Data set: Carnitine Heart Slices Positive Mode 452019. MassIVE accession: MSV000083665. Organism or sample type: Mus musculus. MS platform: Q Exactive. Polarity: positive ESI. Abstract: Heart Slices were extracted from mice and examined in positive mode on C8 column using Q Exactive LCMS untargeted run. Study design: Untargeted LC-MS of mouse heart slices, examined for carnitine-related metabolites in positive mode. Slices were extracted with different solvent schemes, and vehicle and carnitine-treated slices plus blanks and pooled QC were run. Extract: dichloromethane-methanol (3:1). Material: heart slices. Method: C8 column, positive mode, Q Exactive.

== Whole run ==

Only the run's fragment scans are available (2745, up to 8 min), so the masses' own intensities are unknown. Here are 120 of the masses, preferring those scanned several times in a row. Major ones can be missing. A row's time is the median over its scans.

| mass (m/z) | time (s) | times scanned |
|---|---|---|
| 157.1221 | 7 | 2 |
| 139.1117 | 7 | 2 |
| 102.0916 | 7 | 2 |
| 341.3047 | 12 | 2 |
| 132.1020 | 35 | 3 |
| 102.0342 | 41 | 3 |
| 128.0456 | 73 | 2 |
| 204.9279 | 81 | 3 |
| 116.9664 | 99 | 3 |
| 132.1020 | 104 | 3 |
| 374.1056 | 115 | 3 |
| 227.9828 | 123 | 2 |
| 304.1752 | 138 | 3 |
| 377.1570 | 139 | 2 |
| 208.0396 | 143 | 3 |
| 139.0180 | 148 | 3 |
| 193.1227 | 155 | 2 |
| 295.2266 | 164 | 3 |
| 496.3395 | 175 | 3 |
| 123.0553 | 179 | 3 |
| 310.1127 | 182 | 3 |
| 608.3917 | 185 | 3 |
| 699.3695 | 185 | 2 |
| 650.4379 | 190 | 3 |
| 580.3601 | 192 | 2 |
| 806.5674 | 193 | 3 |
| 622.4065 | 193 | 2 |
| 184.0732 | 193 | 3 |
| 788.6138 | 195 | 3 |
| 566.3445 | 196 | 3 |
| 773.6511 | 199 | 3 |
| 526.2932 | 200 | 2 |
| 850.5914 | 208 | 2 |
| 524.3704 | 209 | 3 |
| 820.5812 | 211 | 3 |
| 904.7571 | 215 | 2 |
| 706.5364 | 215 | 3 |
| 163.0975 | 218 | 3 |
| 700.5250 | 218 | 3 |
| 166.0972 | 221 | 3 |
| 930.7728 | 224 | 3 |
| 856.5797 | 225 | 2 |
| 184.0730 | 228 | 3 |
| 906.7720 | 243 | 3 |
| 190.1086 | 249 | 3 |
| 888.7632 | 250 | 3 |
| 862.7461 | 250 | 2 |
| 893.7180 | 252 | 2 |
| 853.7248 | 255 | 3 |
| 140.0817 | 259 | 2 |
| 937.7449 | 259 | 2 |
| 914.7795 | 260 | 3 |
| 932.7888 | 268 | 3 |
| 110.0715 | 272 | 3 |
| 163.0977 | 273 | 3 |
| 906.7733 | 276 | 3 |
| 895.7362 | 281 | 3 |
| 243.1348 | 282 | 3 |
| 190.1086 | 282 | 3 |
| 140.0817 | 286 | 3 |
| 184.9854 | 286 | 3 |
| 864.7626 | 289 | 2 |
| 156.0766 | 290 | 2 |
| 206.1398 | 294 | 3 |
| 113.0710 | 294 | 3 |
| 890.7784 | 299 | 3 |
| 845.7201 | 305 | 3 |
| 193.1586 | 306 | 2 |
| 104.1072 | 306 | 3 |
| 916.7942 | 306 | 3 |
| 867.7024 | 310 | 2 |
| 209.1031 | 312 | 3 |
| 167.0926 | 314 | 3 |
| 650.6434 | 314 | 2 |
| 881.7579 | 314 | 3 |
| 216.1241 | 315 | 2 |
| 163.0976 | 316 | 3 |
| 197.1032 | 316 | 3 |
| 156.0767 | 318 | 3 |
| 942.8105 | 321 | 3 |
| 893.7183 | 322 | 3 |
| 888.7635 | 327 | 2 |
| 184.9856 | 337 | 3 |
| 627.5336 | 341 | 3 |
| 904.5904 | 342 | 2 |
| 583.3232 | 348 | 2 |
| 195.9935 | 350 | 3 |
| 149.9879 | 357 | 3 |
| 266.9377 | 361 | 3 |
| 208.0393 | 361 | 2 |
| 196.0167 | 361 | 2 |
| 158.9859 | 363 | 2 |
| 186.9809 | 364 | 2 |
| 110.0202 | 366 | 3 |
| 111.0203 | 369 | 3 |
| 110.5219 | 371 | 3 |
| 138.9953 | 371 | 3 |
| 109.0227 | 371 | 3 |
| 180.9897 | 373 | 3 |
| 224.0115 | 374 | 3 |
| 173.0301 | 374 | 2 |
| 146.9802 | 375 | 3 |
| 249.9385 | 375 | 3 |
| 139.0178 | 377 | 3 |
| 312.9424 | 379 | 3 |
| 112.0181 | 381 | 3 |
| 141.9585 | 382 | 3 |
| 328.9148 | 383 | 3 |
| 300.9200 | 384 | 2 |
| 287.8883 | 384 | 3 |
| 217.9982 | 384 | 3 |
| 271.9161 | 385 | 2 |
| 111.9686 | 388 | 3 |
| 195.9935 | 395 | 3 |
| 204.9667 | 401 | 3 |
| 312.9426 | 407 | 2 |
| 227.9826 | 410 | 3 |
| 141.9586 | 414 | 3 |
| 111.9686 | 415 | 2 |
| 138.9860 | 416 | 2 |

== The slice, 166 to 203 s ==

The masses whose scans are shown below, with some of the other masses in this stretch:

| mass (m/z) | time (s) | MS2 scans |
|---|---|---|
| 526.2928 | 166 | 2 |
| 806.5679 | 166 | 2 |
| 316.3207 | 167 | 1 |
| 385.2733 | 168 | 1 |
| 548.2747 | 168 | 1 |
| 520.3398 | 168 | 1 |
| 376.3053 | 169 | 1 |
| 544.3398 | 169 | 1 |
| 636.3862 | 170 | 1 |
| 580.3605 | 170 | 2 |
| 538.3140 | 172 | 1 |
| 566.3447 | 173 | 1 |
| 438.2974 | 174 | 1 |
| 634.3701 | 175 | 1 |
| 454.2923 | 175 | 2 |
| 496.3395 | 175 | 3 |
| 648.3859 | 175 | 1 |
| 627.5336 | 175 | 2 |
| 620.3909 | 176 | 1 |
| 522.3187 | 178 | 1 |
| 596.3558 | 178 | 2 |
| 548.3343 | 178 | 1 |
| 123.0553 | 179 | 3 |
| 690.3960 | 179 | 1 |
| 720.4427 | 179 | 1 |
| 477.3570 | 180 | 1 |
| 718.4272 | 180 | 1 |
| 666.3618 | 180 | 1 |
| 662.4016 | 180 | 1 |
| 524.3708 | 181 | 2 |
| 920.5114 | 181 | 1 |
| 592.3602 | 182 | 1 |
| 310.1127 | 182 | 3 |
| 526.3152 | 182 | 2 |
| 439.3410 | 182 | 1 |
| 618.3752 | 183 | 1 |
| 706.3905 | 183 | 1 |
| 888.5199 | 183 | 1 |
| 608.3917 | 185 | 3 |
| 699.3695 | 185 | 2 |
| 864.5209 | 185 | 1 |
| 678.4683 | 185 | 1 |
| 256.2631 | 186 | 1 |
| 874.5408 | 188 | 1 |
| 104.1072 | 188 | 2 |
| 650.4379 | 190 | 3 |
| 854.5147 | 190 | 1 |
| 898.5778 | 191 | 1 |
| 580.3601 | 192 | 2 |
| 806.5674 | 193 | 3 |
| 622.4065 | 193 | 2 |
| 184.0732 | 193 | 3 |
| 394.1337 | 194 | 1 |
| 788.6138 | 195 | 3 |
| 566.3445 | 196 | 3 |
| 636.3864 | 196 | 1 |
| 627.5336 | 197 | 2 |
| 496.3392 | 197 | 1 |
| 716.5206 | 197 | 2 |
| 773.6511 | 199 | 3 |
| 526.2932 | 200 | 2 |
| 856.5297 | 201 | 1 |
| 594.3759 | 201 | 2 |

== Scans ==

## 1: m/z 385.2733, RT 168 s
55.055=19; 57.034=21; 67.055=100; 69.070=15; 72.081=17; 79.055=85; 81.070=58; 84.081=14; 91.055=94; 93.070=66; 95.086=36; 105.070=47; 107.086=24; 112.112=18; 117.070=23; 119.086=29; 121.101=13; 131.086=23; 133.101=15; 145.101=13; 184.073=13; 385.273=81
By mass alone: 145.101 C11H13+, 133.101 C10H13+, 131.086 C10H11+, 121.101 C9H13+, 119.086 C9H11+, 117.070 C9H9+, 112.112 C7H14N+, 107.086 C8H11+, 105.070 C8H9+, 95.086 C7H11+, 93.070 C7H9+, 91.055 C7H7+, 84.081 C5H10N+, 81.070 C6H9+, 79.055 C6H7+, 72.081 C4H10N+, 69.070 C5H9+, 67.055 C5H7+, 57.034 C3H5O+, 55.055 C4H7+.

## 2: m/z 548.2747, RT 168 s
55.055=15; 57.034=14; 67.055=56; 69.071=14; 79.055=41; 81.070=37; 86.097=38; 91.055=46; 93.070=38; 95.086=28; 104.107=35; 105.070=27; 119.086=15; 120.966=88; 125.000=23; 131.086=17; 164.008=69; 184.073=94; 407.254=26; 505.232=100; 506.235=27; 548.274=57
The ion is C27H44NNaO7P+. (p = 0.99).
Peak assignments: 55.055 C4H7+; 57.034 C3H5O+; 67.055 C5H7+; 69.071 C5H9+; 79.055 C6H7+; 81.070 C6H9+; 86.097 C5H12N+; 91.055 C7H7+; 93.070 C7H9+; 95.086 C7H11+; 104.107 C5H14NO+; 105.070 C8H9+; 119.086 C9H11+; 131.086 C10H11+; 164.008 C2H8NNaO4P+; 505.232 C25H39NaO7P+ (C2H5N lost); 548.274 precursor

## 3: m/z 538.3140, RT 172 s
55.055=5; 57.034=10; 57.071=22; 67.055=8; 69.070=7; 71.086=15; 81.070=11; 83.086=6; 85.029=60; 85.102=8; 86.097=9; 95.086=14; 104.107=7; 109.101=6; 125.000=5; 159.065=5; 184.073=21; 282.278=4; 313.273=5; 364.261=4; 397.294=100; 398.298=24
The ion is C25H49NO9P+. (p = 0.95).
Peak assignments: 55.055 C4H7+; 57.034 C3H5O+; 57.071 C4H9+; 67.055 C5H7+; 69.070 C5H9+; 71.086 C5H11+; 81.070 C6H9+; 83.086 C6H11+; 85.029 C4H5O2+; 85.102 C6H13+; 86.097 C5H12N+; 95.086 C7H11+; 104.107 C5H14NO+; 109.101 C8H13+; 125.000 C2H6O4P+; 159.065 C7H11O4+; 184.073 C5H15NO4P+; 313.273 C19H37O3+; 364.261 C18H39NO4P+ (C7H10O5 lost); 397.294 C23H41O5+ (C2H8NO4P lost)

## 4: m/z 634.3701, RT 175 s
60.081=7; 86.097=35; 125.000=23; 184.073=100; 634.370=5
The ion is C31H57NO10P+. (p = 0.98). Class: Glycerophospholipids.
Peak assignments: 60.081 C3H10N+; 86.097 C5H12N+; 125.000 C2H6O4P+; 184.073 C5H15NO4P+; 634.370 precursor

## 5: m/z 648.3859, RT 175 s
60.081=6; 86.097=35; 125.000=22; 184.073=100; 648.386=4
C32H59NO10P+; most likely C32H58NO10P as [M+H]+. No structure assigned. (p = 0.72).
Peak assignments: 60.081 C3H10N+; 86.097 C5H12N+; 125.000 C2H6O4P+; 184.073 C5H15NO4P+; 648.386 precursor

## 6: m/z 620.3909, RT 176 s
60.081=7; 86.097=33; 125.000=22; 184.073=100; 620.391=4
The ion is C31H59NO9P+. (p = 0.99).
Peak assignments: 60.081 C3H10N+; 86.097 C5H12N+; 125.000 C2H6O4P+; 184.073 C5H15NO4P+; 620.391 precursor

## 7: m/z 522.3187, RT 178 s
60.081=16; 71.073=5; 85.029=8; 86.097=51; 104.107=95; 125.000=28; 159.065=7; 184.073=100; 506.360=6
Tentative composition C25H49NO8P+. This ion alone may not settle the call. (p = 0.61).
Peak assignments: 60.081 C3H10N+; 85.029 C4H5O2+; 86.097 C5H12N+; 104.107 C5H14NO+; 125.000 C2H6O4P+; 159.065 C7H11O4+; 184.073 C5H15NO4P+

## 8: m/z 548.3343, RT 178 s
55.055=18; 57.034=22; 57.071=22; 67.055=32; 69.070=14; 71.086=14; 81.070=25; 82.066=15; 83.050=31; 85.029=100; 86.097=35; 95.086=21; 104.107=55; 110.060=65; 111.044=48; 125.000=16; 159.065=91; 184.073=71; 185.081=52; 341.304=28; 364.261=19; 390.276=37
Tentative composition C27H51NO8P+. This ion alone may not settle the call. (p = 0.70).
Peak assignments: 55.055 C4H7+; 57.034 C3H5O+; 57.071 C4H9+; 67.055 C5H7+; 69.070 C5H9+; 71.086 C5H11+; 81.070 C6H9+; 82.066 C5H8N+; 83.050 C5H7O+; 85.029 C4H5O2+; 86.097 C5H12N+; 95.086 C7H11+; 104.107 C5H14NO+; 110.060 C6H8NO+; 111.044 C6H7O2+; 125.000 C2H6O4P+; 159.065 C7H11O4+; 184.073 C5H15NO4P+; 185.081 C9H13O4+; 341.304 C21H41O3+; 364.261 C18H39NO4P+ (C9H12O4 lost); 390.276 C20H41NO4P+ (C7H10O4 lost)

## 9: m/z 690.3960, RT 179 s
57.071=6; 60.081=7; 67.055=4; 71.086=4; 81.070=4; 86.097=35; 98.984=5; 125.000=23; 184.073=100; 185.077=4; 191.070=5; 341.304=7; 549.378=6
The ion is C34H61NO11P+. (p = 0.94).
Peak assignments: 57.071 C4H9+; 60.081 C3H10N+; 67.055 C5H7+; 71.086 C5H11+; 81.070 C6H9+; 86.097 C5H12N+; 98.984 H4O4P+; 125.000 C2H6O4P+; 184.073 C5H15NO4P+; 191.070 C11H11O3+; 549.378 C32H53O7+ (C2H8NO4P lost)

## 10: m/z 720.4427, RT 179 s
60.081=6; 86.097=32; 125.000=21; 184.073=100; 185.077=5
Likely the lipid PC 28:3;O3 (C36H66NO11P, [M+H]+). (p = 0.73).
Peak assignments: 60.081 C3H10N+; 86.097 C5H12N+; 125.000 C2H6O4P+; 184.073 C5H15NO4P+

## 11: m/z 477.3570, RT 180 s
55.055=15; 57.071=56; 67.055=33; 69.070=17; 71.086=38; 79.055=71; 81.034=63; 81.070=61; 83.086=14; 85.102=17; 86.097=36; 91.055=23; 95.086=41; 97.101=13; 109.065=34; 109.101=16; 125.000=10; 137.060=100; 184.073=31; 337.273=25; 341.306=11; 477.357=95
By mass alone: 109.101 C8H13+, 109.065 C7H9O+, 97.101 C7H13+, 95.086 C7H11+, 91.055 C7H7+, 86.097 C5H12N+, 85.102 C6H13+, 83.086 C6H11+, 81.070 C6H9+, 81.034 C5H5O+, 79.055 C6H7+, 71.086 C5H11+, 69.070 C5H9+, 67.055 C5H7+, 57.071 C4H9+, 55.055 C4H7+.

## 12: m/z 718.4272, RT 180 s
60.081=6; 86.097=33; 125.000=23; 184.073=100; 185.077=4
Likely the lipid PC 28:4;O3 (C36H64NO11P, [M+H]+). (p = 0.73).
Peak assignments: 60.081 C3H10N+; 86.097 C5H12N+; 125.000 C2H6O4P+; 184.073 C5H15NO4P+

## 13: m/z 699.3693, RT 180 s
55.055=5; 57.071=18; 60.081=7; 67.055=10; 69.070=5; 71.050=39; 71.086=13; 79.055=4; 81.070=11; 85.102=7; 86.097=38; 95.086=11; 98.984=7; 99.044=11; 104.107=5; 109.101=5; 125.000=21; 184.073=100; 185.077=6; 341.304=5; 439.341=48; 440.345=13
By mass alone: 99.044 C5H7O2+, 95.086 C7H11+, 86.097 C5H12N+, 85.102 C6H13+, 81.070 C6H9+, 71.086 C5H11+, 71.050 C4H7O+, 69.070 C5H9+, 67.055 C5H7+, 60.081 C3H10N+, 57.071 C4H9+, 55.055 C4H7+.

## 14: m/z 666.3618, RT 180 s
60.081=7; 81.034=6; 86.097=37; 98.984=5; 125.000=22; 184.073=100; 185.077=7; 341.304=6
A weak lead: PS 25:2;O2, C31H56NO12P, [M+H]+. (p = 0.86).
Peak assignments: 60.081 C3H10N+; 81.034 C5H5O+; 86.097 C5H12N+; 98.984 H4O4P+; 125.000 C2H6O4P+; 184.073 C5H15NO4P+; 341.304 C21H41O3+

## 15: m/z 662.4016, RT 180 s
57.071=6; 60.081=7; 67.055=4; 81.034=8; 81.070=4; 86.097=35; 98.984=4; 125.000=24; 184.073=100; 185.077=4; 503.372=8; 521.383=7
The ion is C33H61NO10P+. (p = 0.93).
Peak assignments: 57.071 C4H9+; 60.081 C3H10N+; 67.055 C5H7+; 81.034 C5H5O+; 81.070 C6H9+; 86.097 C5H12N+; 98.984 H4O4P+; 125.000 C2H6O4P+; 184.073 C5H15NO4P+; 503.372 C31H51O5+; 521.383 C31H53O6+ (C2H8NO4P lost)

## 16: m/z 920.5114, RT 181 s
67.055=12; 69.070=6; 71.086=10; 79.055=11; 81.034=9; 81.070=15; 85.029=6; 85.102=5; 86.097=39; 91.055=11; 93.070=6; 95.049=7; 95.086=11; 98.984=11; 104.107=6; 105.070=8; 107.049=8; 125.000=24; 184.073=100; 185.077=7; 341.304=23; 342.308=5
By mass alone: 107.049 C7H7O+, 105.070 C8H9+, 104.107 C5H14NO+, 95.086 C7H11+, 95.049 C6H7O+, 93.070 C7H9+, 91.055 C7H7+, 86.097 C5H12N+, 85.102 C6H13+, 85.029 C4H5O2+, 81.070 C6H9+, 81.034 C5H5O+, 79.055 C6H7+, 71.086 C5H11+, 69.070 C5H9+, 67.055 C5H7+.

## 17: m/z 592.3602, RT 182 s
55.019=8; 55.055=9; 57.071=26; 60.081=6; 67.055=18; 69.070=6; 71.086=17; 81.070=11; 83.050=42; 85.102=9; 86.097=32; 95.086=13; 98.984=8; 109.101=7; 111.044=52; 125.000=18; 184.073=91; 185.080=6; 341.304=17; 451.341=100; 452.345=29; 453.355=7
The ion is C29H55NO9P+. (p = 0.94).
Peak assignments: 55.019 C3H3O+; 55.055 C4H7+; 57.071 C4H9+; 60.081 C3H10N+; 67.055 C5H7+; 69.070 C5H9+; 71.086 C5H11+; 81.070 C6H9+; 83.050 C5H7O+; 85.102 C6H13+; 86.097 C5H12N+; 95.086 C7H11+; 98.984 H4O4P+; 109.101 C8H13+; 111.044 C6H7O2+; 125.000 C2H6O4P+; 184.073 C5H15NO4P+; 451.341 C27H47O5+ (C2H8NO4P lost)

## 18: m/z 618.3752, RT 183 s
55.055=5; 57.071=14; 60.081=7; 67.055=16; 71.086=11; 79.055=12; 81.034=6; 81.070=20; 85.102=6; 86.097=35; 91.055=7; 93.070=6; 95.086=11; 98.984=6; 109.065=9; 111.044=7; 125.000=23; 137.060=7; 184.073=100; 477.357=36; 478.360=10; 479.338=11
Tentative composition C31H57NO9P+. (p = 0.85).
Peak assignments: 55.055 C4H7+; 57.071 C4H9+; 60.081 C3H10N+; 67.055 C5H7+; 71.086 C5H11+; 79.055 C6H7+; 81.034 C5H5O+; 81.070 C6H9+; 85.102 C6H13+; 86.097 C5H12N+; 91.055 C7H7+; 93.070 C7H9+; 95.086 C7H11+; 98.984 H4O4P+; 109.065 C7H9O+; 111.044 C6H7O2+; 125.000 C2H6O4P+; 137.060 C8H9O2+; 184.073 C5H15NO4P+; 477.357 C29H49O5+ (C2H8NO4P lost); 479.338 C28H47O6+ (C3H10NO3P lost)

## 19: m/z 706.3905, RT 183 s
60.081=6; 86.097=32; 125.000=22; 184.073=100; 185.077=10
C34H61NO12P+; most likely C34H60NO12P as [M+H]+. No structure assigned. (p = 0.77).
Peak assignments: 60.081 C3H10N+; 86.097 C5H12N+; 125.000 C2H6O4P+; 184.073 C5H15NO4P+

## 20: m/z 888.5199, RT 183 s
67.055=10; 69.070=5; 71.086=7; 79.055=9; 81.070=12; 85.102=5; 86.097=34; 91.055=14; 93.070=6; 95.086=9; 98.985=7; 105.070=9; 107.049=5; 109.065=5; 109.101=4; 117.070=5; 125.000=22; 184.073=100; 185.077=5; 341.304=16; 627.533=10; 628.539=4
By mass alone: 105.070 C8H9+, 95.086 C7H11+, 93.070 C7H9+, 91.055 C7H7+, 86.097 C5H12N+, 81.070 C6H9+, 79.055 C6H7+, 71.086 C5H11+, 67.055 C5H7+.

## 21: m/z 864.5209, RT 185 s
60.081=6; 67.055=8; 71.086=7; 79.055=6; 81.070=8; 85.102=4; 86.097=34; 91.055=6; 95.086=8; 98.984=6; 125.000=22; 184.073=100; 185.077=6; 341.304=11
By mass alone: 95.086 C7H11+, 91.055 C7H7+, 86.097 C5H12N+, 81.070 C6H9+, 79.055 C6H7+, 71.086 C5H11+, 67.055 C5H7+, 60.081 C3H10N+.

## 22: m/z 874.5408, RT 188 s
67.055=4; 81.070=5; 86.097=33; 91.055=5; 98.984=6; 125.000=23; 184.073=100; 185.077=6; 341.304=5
Tentative composition C43H82NNaO13P+. This ion alone may not settle the call. (p = 0.61).
Peak assignments: 67.055 C5H7+; 81.070 C6H9+; 86.097 C5H12N+; 91.055 C7H7+

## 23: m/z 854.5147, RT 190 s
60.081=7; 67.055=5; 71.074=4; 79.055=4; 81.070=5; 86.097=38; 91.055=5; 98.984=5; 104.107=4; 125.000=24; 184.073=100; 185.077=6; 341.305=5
Tentative composition C43H78NNaO12P+. This ion alone may not settle the call. (p = 0.57).
Peak assignments: 60.081 C3H10N+; 67.055 C5H7+; 79.055 C6H7+; 81.070 C6H9+; 86.097 C5H12N+; 91.055 C7H7+; 104.107 C5H14NO+; 341.305 C21H41O3+

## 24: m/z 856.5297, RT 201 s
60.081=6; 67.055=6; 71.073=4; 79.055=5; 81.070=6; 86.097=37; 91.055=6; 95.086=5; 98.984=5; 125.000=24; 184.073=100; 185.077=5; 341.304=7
Tentative composition C43H80NNaO12P+. This ion alone may not settle the call. (p = 0.74).
Peak assignments: 60.081 C3H10N+; 67.055 C5H7+; 79.055 C6H7+; 81.070 C6H9+; 86.097 C5H12N+; 91.055 C7H7+; 95.086 C7H11+; 341.304 C21H41O3+

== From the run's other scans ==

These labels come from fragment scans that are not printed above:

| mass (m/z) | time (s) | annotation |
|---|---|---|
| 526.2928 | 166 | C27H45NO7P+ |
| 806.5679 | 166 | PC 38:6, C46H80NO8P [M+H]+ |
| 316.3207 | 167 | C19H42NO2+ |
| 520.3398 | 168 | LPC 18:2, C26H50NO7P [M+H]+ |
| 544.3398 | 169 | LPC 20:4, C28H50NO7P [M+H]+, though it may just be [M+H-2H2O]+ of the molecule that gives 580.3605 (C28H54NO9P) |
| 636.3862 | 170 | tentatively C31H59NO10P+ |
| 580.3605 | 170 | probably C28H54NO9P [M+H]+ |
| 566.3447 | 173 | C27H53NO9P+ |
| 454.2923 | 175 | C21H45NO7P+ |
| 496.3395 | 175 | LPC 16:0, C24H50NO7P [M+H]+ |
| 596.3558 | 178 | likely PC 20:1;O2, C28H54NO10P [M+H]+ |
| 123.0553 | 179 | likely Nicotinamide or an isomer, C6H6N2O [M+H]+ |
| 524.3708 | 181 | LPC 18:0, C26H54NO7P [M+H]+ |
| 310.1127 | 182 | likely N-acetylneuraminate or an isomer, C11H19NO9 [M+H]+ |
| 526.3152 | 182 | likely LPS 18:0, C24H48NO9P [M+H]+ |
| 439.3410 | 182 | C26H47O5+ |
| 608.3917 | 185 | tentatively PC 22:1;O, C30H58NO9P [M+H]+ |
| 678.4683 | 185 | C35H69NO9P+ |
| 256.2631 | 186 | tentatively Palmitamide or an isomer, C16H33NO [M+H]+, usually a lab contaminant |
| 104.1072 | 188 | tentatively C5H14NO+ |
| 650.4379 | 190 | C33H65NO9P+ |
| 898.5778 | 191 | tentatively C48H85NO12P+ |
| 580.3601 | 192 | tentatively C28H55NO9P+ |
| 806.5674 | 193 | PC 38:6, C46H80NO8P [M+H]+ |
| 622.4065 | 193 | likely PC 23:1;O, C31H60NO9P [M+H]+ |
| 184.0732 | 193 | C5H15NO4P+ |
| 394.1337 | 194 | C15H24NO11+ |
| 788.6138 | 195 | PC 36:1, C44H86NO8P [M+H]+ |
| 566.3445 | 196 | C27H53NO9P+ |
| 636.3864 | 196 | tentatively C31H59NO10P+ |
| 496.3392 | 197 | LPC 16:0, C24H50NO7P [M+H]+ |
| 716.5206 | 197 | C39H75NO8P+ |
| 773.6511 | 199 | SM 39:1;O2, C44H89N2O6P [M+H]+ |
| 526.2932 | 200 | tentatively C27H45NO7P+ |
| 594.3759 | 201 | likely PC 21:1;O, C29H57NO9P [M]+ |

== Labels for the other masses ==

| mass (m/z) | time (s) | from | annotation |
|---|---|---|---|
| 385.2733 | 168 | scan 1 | unknown |
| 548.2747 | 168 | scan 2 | C27H44NNaO7P+ |
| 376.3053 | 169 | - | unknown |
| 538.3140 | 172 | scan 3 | C25H49NO9P+ |
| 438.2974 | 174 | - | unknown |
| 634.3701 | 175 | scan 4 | C31H57NO10P+ |
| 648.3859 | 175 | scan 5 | probably C32H58NO10P [M+H]+ |
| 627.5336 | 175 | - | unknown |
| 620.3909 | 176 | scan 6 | C31H59NO9P+ |
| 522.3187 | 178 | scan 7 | tentatively C25H49NO8P+ |
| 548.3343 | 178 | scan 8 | tentatively C27H51NO8P+ |
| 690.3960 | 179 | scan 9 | C34H61NO11P+ |
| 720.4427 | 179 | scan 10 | likely PC 28:3;O3, C36H66NO11P [M+H]+ |
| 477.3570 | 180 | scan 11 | unknown |
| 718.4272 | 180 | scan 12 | likely PC 28:4;O3, C36H64NO11P [M+H]+ |
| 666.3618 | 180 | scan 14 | tentatively PS 25:2;O2, C31H56NO12P [M+H]+ |
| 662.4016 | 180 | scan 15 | C33H61NO10P+ |
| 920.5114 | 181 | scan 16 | unknown |
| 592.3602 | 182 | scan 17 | C29H55NO9P+ |
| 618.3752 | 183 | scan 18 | tentatively C31H57NO9P+ |
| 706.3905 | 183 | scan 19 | probably C34H60NO12P [M+H]+ |
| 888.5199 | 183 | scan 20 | unknown |
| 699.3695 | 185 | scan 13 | unknown |
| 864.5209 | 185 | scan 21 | unknown |
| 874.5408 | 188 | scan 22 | tentatively C43H82NNaO13P+ |
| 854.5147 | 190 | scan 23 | tentatively C43H78NNaO12P+ |
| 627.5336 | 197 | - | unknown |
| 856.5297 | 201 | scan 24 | tentatively C43H80NNaO12P+ |